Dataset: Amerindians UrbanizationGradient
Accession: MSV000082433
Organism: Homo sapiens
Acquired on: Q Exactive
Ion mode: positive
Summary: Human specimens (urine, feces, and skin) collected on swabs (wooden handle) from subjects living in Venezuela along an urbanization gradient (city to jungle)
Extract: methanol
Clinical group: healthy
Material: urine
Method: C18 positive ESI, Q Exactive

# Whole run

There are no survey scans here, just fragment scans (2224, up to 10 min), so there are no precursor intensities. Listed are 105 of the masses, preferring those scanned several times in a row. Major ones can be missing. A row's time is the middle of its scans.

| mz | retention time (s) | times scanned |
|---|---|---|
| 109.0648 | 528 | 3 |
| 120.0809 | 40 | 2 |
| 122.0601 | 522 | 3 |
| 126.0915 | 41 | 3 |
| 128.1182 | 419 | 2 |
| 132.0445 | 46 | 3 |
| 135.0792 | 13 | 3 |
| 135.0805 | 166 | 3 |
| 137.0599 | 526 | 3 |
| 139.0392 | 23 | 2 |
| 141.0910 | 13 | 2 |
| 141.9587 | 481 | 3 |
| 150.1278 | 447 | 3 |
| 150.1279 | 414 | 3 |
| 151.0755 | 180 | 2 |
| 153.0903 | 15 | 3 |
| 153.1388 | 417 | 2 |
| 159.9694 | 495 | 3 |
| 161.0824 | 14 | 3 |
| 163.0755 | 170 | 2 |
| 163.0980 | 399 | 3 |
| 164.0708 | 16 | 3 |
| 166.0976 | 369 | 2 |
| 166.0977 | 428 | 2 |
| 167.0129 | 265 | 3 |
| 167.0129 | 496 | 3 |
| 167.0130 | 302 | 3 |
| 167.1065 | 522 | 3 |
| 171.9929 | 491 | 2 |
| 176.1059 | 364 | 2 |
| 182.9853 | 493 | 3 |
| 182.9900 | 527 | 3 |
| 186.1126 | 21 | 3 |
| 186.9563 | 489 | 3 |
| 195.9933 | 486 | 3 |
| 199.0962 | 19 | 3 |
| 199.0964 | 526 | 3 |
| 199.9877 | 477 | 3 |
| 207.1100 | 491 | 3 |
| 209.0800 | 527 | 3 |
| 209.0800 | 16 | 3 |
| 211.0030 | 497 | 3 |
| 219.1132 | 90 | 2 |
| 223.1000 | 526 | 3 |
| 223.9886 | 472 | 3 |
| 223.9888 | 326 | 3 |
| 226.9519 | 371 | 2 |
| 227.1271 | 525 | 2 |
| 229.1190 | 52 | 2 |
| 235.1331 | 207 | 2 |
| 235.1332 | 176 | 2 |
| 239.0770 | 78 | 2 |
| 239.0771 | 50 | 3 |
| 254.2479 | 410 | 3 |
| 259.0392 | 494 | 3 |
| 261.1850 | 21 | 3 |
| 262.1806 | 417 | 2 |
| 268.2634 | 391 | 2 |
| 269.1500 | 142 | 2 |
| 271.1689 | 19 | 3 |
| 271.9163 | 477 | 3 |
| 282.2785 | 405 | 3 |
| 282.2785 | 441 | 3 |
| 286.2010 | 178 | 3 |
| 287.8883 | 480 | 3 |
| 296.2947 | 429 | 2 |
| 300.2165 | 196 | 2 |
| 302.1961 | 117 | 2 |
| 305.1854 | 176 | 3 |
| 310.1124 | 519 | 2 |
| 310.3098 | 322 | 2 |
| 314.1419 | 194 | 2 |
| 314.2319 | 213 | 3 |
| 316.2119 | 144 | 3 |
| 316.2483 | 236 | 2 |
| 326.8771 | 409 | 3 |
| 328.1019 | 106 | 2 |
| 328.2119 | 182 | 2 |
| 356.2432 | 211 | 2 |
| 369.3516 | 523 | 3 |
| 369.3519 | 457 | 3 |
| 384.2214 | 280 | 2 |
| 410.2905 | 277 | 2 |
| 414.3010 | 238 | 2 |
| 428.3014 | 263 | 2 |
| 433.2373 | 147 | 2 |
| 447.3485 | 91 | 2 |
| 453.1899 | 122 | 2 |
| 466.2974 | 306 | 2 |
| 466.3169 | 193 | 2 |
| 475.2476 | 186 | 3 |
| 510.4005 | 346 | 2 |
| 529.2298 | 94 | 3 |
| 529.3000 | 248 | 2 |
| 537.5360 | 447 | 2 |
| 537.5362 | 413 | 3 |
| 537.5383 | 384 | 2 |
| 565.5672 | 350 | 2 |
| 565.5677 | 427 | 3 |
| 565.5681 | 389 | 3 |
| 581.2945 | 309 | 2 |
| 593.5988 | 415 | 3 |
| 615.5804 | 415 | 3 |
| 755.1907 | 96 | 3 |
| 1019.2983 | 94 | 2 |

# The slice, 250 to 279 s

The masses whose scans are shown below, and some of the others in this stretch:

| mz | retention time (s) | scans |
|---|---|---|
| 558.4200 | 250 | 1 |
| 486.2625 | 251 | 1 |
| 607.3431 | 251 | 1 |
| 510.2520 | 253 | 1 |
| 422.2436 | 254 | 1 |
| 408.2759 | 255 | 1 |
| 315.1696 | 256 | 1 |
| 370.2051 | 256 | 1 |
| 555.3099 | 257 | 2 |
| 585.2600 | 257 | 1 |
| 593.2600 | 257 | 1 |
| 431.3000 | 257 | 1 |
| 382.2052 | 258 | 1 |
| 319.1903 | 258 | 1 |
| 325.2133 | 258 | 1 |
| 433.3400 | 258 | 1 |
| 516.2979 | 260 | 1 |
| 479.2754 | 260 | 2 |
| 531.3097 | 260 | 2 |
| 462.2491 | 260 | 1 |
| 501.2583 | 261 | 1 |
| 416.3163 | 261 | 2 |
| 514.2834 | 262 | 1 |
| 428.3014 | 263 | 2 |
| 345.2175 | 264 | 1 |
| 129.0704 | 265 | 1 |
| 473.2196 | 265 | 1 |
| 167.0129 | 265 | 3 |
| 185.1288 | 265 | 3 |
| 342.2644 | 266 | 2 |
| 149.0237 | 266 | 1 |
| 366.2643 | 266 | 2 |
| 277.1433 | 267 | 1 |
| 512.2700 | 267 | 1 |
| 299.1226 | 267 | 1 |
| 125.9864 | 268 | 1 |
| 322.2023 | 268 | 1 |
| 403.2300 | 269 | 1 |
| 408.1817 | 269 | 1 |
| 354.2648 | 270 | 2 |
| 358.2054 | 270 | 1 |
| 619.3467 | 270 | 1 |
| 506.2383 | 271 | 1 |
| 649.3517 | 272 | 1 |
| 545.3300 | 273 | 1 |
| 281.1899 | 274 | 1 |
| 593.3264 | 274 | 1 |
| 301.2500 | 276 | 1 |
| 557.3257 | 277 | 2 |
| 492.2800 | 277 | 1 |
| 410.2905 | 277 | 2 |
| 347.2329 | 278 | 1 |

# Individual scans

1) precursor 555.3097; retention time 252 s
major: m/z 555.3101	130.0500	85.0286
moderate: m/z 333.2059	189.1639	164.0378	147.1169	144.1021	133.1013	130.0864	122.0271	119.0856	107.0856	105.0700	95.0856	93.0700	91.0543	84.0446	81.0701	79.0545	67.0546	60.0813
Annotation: Fragments with one fitting formula: 147.1169 C11H15+, 144.1021 C7H14NO2+, 133.1013 C10H13+, 130.0864 C6H12NO2+, 130.0500 C5H8NO3+, 119.0856 C9H11+, 107.0856 C8H11+, 105.0700 C8H9+, 95.0856 C7H11+, 93.0700 C7H9+, 91.0543 C7H7+, 85.0286 C4H5O2+, 84.0446 C4H6NO+, 81.0701 C6H9+, 79.0545 C6H7+, 67.0546 C5H7+, 60.0813 C3H10N+. Possible markers: 91.0543 (benzyl or tropylium), 85.0286 (the acylcarnitine marker). Candidate ion formulas, none certain: C28H47N2O7S+, score 0.49.

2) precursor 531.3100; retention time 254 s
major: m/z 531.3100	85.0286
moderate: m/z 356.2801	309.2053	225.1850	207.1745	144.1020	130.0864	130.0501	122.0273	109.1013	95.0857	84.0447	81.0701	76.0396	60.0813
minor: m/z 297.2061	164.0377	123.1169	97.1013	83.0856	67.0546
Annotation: Candidate ion formulas, none certain: C26H47N2O7S+, score 0.62. Assuming C26H47N2O7S+: fragment formulas: 356.2801 C20H38NO4+, 309.2053 C18H29O4+, 297.2061 C17H29O4+, 225.1850 C14H25O2+, 207.1745 C14H23O+, 164.0377 C5H10NO3S+, 144.1020 C7H14NO2+, 130.0864 C6H12NO2+, 130.0501 C5H8NO3+, 123.1169 C9H15+, 122.0273 C3H8NO2S+, 109.1013 C8H13+, 97.1013 C7H13+, 95.0857 C7H11+, 85.0286 C4H5O2+, 84.0447 C4H6NO+, 83.0856 C6H11+, 81.0701 C6H9+, 76.0396 C2H6NO2+, 67.0546 C5H7+, 60.0813 C3H10N+.

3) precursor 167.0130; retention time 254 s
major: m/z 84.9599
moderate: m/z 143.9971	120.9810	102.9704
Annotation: Reads as inorganic or metal-containing ion. Estimated probability 0.80.

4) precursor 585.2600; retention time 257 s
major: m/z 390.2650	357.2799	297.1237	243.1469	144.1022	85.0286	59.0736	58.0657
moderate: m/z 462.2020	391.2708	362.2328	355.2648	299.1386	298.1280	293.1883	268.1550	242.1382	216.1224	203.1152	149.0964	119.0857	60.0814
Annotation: Fragments with one fitting formula: 149.0964 C10H13O+, 144.1022 C7H14NO2+, 119.0857 C9H11+, 85.0286 C4H5O2+, 60.0814 C3H10N+, 58.0657 C3H8N+. Possible markers: 85.0286 (the acylcarnitine marker).

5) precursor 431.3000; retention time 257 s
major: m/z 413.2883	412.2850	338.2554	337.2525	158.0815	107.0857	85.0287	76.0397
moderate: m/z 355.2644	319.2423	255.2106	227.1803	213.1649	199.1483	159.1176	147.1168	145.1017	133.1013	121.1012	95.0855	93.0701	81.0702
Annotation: [M+H-2H2O]+ of C26H43NO6, probably glycohyocholic acid, CC(CCC(=O)NCC(=O)O)C1CCC2C3C(O)C(O)C4CC(O)CCC4(C)C3CCC12C. Estimated probability 0.74. Class: Steroids and steroid derivatives. What was isolated is the M+1 isotope of that ion.

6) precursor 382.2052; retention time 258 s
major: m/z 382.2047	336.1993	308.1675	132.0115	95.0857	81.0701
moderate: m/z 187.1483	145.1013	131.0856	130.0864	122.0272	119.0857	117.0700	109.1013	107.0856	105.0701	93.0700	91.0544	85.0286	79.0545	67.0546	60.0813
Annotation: Likely formula C20H31NO4S ([M+H]+, ion C20H32NO4S+). Estimated probability 0.89.
Peak assignments:
  382.2047 precursor
  336.1993 C19H30NO2S+ (loss of CH2O2)
  308.1675 C17H26NO2S+ (loss of C3H6O2)
  187.1483 C14H19+ (loss of C6H13NO4S)
  145.1013 C11H13+
  132.0115 C4H6NO2S+
  131.0856 C10H11+
  130.0864 C6H12NO2+
  122.0272 C3H8NO2S+
  119.0857 C9H11+
  117.0700 C9H9+
  109.1013 C8H13+
  107.0856 C8H11+
  105.0701 C8H9+
  95.0857 C7H11+
  93.0700 C7H9+
  91.0544 C7H7+
  85.0286 C4H5O2+
  81.0701 C6H9+
  79.0545 C6H7+
  67.0546 C5H7+
  60.0813 C3H10N+

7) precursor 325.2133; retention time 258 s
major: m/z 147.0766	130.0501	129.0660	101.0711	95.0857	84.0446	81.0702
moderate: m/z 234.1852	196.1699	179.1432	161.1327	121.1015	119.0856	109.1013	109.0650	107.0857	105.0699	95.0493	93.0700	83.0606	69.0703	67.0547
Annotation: Likely formula C17H28N2O4 ([M+H]+, ion C17H29N2O4+). Estimated probability 0.85. Class: Carboxylic acids and derivatives.
Peak assignments:
  234.1852 C15H24NO+ (loss of C2H5NO3)
  196.1699 C12H22NO+ (loss of C5H7NO3)
  179.1432 C12H19O+ (loss of C5H10N2O3)
  161.1327 C12H17+ (loss of C5H12N2O4)
  147.0766 C5H11N2O3+ (loss of C12H18O)
  130.0501 C5H8NO3+ (loss of C12H21NO)
  129.0660 C5H9N2O2+ (loss of C12H20O2)
  121.1015 C9H13+
  119.0856 C9H11+
  109.1013 C8H13+
  109.0650 C7H9O+
  107.0857 C8H11+
  105.0699 C8H9+
  101.0711 C4H9N2O+
  95.0857 C7H11+
  95.0493 C6H7O+
  93.0700 C7H9+
  84.0446 C4H6NO+
  83.0606 C4H7N2+
  81.0702 C6H9+
  69.0703 C5H9+
  67.0547 C5H7+

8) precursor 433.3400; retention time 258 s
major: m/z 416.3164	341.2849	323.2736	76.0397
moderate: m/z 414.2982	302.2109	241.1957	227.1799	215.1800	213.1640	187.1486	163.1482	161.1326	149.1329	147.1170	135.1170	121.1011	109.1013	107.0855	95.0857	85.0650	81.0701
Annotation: Fragments with one fitting formula: 163.1482 C12H19+, 161.1326 C12H17+, 149.1329 C11H17+, 147.1170 C11H15+, 135.1170 C10H15+, 121.1011 C9H13+, 109.1013 C8H13+, 107.0855 C8H11+, 95.0857 C7H11+, 85.0650 C5H9O+, 81.0701 C6H9+, 76.0397 C2H6NO2+.

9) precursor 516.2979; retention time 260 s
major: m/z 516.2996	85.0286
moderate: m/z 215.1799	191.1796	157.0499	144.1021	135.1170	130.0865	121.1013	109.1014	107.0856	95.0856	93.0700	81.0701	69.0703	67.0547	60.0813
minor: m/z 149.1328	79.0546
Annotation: Fragments with one fitting formula: 157.0499 C7H9O4+, 144.1021 C7H14NO2+, 135.1170 C10H15+, 130.0865 C6H12NO2+, 121.1013 C9H13+, 109.1014 C8H13+, 107.0856 C8H11+, 95.0856 C7H11+, 93.0700 C7H9+, 85.0286 C4H5O2+, 81.0701 C6H9+, 69.0703 C5H9+, 67.0547 C5H7+, 60.0813 C3H10N+. Possible markers: 85.0286 (the acylcarnitine marker). Candidate ion formulas, none certain: C26H46NO7S+, score 0.34; C29H42NO7+, score 0.11.

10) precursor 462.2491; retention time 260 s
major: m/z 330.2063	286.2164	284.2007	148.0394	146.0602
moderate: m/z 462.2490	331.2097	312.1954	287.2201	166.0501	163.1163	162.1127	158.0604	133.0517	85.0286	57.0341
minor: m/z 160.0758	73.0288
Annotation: Mass differences fit C5H8O4 to 330.2063, C6H8O6 to 286.2164. Candidate ion formulas, none certain: C25H36NO7+, score 0.72. Assuming C25H36NO7+: fragments: 330.2063 C20H28NO3+, 312.1954 C20H26NO2+, 286.2164 C19H28NO+, 284.2007 C19H26NO+, 166.0501 C8H8NO3+, 162.1127 C7H16NO3+, 160.0758 C10H10NO+, 158.0604 C10H8NO+, 85.0286 C4H5O2+, 73.0288 C3H5O2+, 57.0341 C3H5O+.

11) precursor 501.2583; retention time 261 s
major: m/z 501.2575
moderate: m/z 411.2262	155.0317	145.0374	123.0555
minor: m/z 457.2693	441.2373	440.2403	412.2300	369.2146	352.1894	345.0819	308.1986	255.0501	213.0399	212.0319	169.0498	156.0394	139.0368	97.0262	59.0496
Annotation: Best ion formula, uncertain: C25H38N2NaO7+. This ion alone may not settle the call. Estimated probability 0.52.
Peak assignments:
  501.2575 precursor
  457.2693 C24H38N2NaO5+ (loss of CO2)
  441.2373 C23H34N2NaO5+ (loss of C2H4O2)
  440.2403 C24H35NNaO5+ (loss of CH3NO2)
  411.2262 C22H32N2NaO4+ (loss of C3H6O3)
  369.2146 C20H30N2NaO3+ (loss of C5H8O4)
  352.1894 C20H27NNaO3+ (loss of C5H11NO4)
  345.0819 C15H16NNaO7+•
  308.1986 C19H27NNaO+ (loss of C6H11NO6)
  255.0501 C11H11O7+
  213.0399 C9H9O6+
  212.0319 C10H7NNaO3+
  169.0498 C8H9O4+
  155.0317 C5H8NaO4+
  145.0374 C6H6N2NaO+
  139.0368 C5H8NaO3+
  123.0555 C6H7N2O+
  97.0262 C3H6NaO2+
  59.0496 C3H7O+

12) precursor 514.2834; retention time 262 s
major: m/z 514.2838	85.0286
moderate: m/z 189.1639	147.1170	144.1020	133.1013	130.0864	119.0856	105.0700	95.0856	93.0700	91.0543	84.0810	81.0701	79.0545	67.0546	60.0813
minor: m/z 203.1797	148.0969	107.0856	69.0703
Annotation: Candidate ion formulas, none certain: C26H44NO7S+, score 0.80. Assuming C26H44NO7S+: fragment formulas: 203.1797 C15H23+, 189.1639 C14H21+, 148.0969 C6H14NO3+, 147.1170 C11H15+, 144.1020 C7H14NO2+, 133.1013 C10H13+, 130.0864 C6H12NO2+, 119.0856 C9H11+, 107.0856 C8H11+, 105.0700 C8H9+, 95.0856 C7H11+, 93.0700 C7H9+, 91.0543 C7H7+, 85.0286 C4H5O2+, 84.0810 C5H10N+, 81.0701 C6H9+, 79.0545 C6H7+, 69.0703 C5H9+, 67.0546 C5H7+, 60.0813 C3H10N+.

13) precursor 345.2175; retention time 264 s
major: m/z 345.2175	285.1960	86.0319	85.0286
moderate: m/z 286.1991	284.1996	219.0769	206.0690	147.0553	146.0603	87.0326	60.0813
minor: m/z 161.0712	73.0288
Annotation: Likely formula C20H28N2O3 ([M+H]+, ion C20H29N2O3+). A better scan would help confirm this. Estimated probability 0.79.
Peak assignments:
  345.2175 precursor
  285.1960 C18H25N2O+ (loss of C2H4O2)
  219.0769 C11H11N2O3+ (loss of C9H18)
  161.0712 C9H9N2O+ (loss of C11H20O2)
  147.0553 C8H7N2O+ (loss of C12H22O2)
  146.0603 C9H8NO+ (loss of C11H21NO2)
  85.0286 C4H5O2+
  73.0288 C3H5O2+
  60.0813 C3H10N+

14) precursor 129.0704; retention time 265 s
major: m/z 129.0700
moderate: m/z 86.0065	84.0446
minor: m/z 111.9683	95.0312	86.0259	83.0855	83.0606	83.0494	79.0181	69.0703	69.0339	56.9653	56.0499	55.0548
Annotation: Best ion formula, uncertain: C10H9+.

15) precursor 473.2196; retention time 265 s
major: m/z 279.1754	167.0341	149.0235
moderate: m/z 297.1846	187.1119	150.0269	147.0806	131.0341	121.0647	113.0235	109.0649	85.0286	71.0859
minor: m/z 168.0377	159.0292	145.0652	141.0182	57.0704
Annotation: Fragments with one fitting formula: 113.0235 C5H5O3+, 109.0649 C7H9O+, 85.0286 C4H5O2+, 71.0859 C5H11+.

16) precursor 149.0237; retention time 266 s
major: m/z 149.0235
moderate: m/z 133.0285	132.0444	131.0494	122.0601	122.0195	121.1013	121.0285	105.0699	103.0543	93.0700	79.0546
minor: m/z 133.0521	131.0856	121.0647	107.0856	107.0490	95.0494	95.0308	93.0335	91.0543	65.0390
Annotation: The ion is C8H5O3+.

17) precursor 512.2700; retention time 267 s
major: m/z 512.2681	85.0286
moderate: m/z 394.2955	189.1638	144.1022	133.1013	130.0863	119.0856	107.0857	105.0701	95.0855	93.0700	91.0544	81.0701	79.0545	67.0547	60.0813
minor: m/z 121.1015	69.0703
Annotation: Best ion formula, uncertain: C26H42NO7S+. A better scan would help confirm this. Estimated probability 0.60.
Peak assignments:
  512.2681 precursor
  394.2955 C23H40NO4+ (loss of C3H2O3S)
  189.1638 C14H21+
  144.1022 C7H14NO2+
  133.1013 C10H13+
  130.0863 C6H12NO2+
  121.1015 C9H13+
  119.0856 C9H11+
  107.0857 C8H11+
  105.0701 C8H9+
  95.0855 C7H11+
  93.0700 C7H9+
  91.0544 C7H7+
  85.0286 C4H5O2+
  81.0701 C6H9+
  79.0545 C6H7+
  69.0703 C5H9+
  67.0547 C5H7+
  60.0813 C3H10N+
Possible structures (probability):
  CC(CCC(=O)NCC(=O)O)C1CCC2C3CC=C4CC(OS(=O)(=O)O)CCC4(C)C3CCC12C as [M+H]+: 0.14
  CC(CCC(=O)NCC(=O)O)C1CCC2C3C(O)CC4CC(OS(=O)(=O)O)CCC4(C)C3CCC12C as [M+H-H2O]+: 0.03
  none of these: 0.83

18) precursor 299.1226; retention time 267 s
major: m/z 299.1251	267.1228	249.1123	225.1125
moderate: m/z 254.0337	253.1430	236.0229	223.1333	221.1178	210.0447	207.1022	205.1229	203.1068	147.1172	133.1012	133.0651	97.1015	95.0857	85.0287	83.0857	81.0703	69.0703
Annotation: Fragments with one fitting formula: 147.1172 C11H15+, 133.1012 C10H13+, 97.1015 C7H13+, 95.0857 C7H11+, 85.0287 C4H5O2+, 83.0857 C6H11+, 81.0703 C6H9+, 69.0703 C5H9+.

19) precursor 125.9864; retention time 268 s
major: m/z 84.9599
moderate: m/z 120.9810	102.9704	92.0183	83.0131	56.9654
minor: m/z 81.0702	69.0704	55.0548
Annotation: Likely calcium adduct ion: CaC3H4NO2+. Estimated probability 0.65.

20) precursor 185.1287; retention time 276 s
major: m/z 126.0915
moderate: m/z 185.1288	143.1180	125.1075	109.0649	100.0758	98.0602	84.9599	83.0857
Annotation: Likely formula C9H16N2O2 ([M+H]+, ion C9H17N2O2+). Estimated probability 0.86.
Peak assignments:
  185.1288 precursor
  143.1180 C7H15N2O+ (loss of C2H2O)
  126.0915 C7H12NO+ (loss of C2H5NO)
  125.1075 C7H13N2+ (loss of C2H4O2)
  109.0649 C7H9O+ (loss of C2H8N2O)
  100.0758 C5H10NO+ (loss of C4H7NO)
  98.0602 C5H8NO+ (loss of C4H9NO)
  83.0857 C6H11+ (loss of C3H6N2O2)
Possible structures for C9H16N2O2 [M+H]+ (probability):
  N-[3-(2-oxopyrrolidin-1-yl)propyl]acetamide, CC(=O)NCCCN1CCCC1=O: 0.51
  none of these: 0.49

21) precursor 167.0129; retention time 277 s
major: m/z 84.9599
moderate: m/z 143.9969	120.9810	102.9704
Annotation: Reads as inorganic or metal-containing ion. Estimated probability 0.80.

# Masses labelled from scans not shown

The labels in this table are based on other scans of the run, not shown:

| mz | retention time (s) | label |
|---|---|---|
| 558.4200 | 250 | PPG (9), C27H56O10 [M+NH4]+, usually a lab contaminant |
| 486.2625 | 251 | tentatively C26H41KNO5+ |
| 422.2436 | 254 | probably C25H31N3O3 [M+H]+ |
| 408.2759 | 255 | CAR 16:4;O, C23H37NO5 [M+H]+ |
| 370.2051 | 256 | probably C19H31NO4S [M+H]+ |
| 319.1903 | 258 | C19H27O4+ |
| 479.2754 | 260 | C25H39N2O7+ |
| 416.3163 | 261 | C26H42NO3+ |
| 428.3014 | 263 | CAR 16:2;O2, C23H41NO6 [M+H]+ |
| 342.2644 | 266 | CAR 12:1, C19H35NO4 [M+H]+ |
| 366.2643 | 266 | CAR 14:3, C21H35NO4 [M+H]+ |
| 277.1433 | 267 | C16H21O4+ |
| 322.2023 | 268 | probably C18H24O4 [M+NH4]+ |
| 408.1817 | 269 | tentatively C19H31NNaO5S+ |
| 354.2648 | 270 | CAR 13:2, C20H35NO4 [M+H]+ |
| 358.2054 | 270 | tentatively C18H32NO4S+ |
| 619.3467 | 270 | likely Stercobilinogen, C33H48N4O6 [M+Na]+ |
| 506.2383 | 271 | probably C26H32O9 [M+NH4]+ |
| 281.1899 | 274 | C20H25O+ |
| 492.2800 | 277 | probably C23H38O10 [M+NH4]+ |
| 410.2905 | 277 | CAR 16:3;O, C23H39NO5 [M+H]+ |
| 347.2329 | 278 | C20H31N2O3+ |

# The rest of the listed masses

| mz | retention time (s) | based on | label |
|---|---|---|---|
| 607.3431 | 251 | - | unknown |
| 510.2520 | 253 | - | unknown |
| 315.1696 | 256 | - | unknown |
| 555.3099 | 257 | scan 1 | unknown |
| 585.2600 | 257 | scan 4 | unknown |
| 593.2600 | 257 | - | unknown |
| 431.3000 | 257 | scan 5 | perhaps an isotope peak of C26H40NO4+ |
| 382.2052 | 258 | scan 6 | probably C20H31NO4S [M+H]+ |
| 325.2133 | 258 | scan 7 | probably C17H28N2O4 [M+H]+ |
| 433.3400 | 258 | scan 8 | unknown |
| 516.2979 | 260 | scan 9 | unknown |
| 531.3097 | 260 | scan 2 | unknown |
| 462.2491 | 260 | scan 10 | unknown |
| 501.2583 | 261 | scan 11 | tentatively C25H38N2NaO7+ |
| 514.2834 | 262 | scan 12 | unknown |
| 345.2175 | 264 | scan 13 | probably C20H28N2O3 [M+H]+ |
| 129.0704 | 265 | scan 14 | tentatively C10H9+ |
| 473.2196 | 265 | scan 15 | unknown |
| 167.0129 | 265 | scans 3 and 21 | probably an inorganic or metal-containing ion |
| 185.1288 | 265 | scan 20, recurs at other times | probably C9H16N2O2 [M+H]+ (perhaps background, or a peak's tail) |
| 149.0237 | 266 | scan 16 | probably C8H5O3+ |
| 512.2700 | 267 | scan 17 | tentatively C26H42NO7S+ |
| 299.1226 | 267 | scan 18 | unknown |
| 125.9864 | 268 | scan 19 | probably a calcium adduct ion |
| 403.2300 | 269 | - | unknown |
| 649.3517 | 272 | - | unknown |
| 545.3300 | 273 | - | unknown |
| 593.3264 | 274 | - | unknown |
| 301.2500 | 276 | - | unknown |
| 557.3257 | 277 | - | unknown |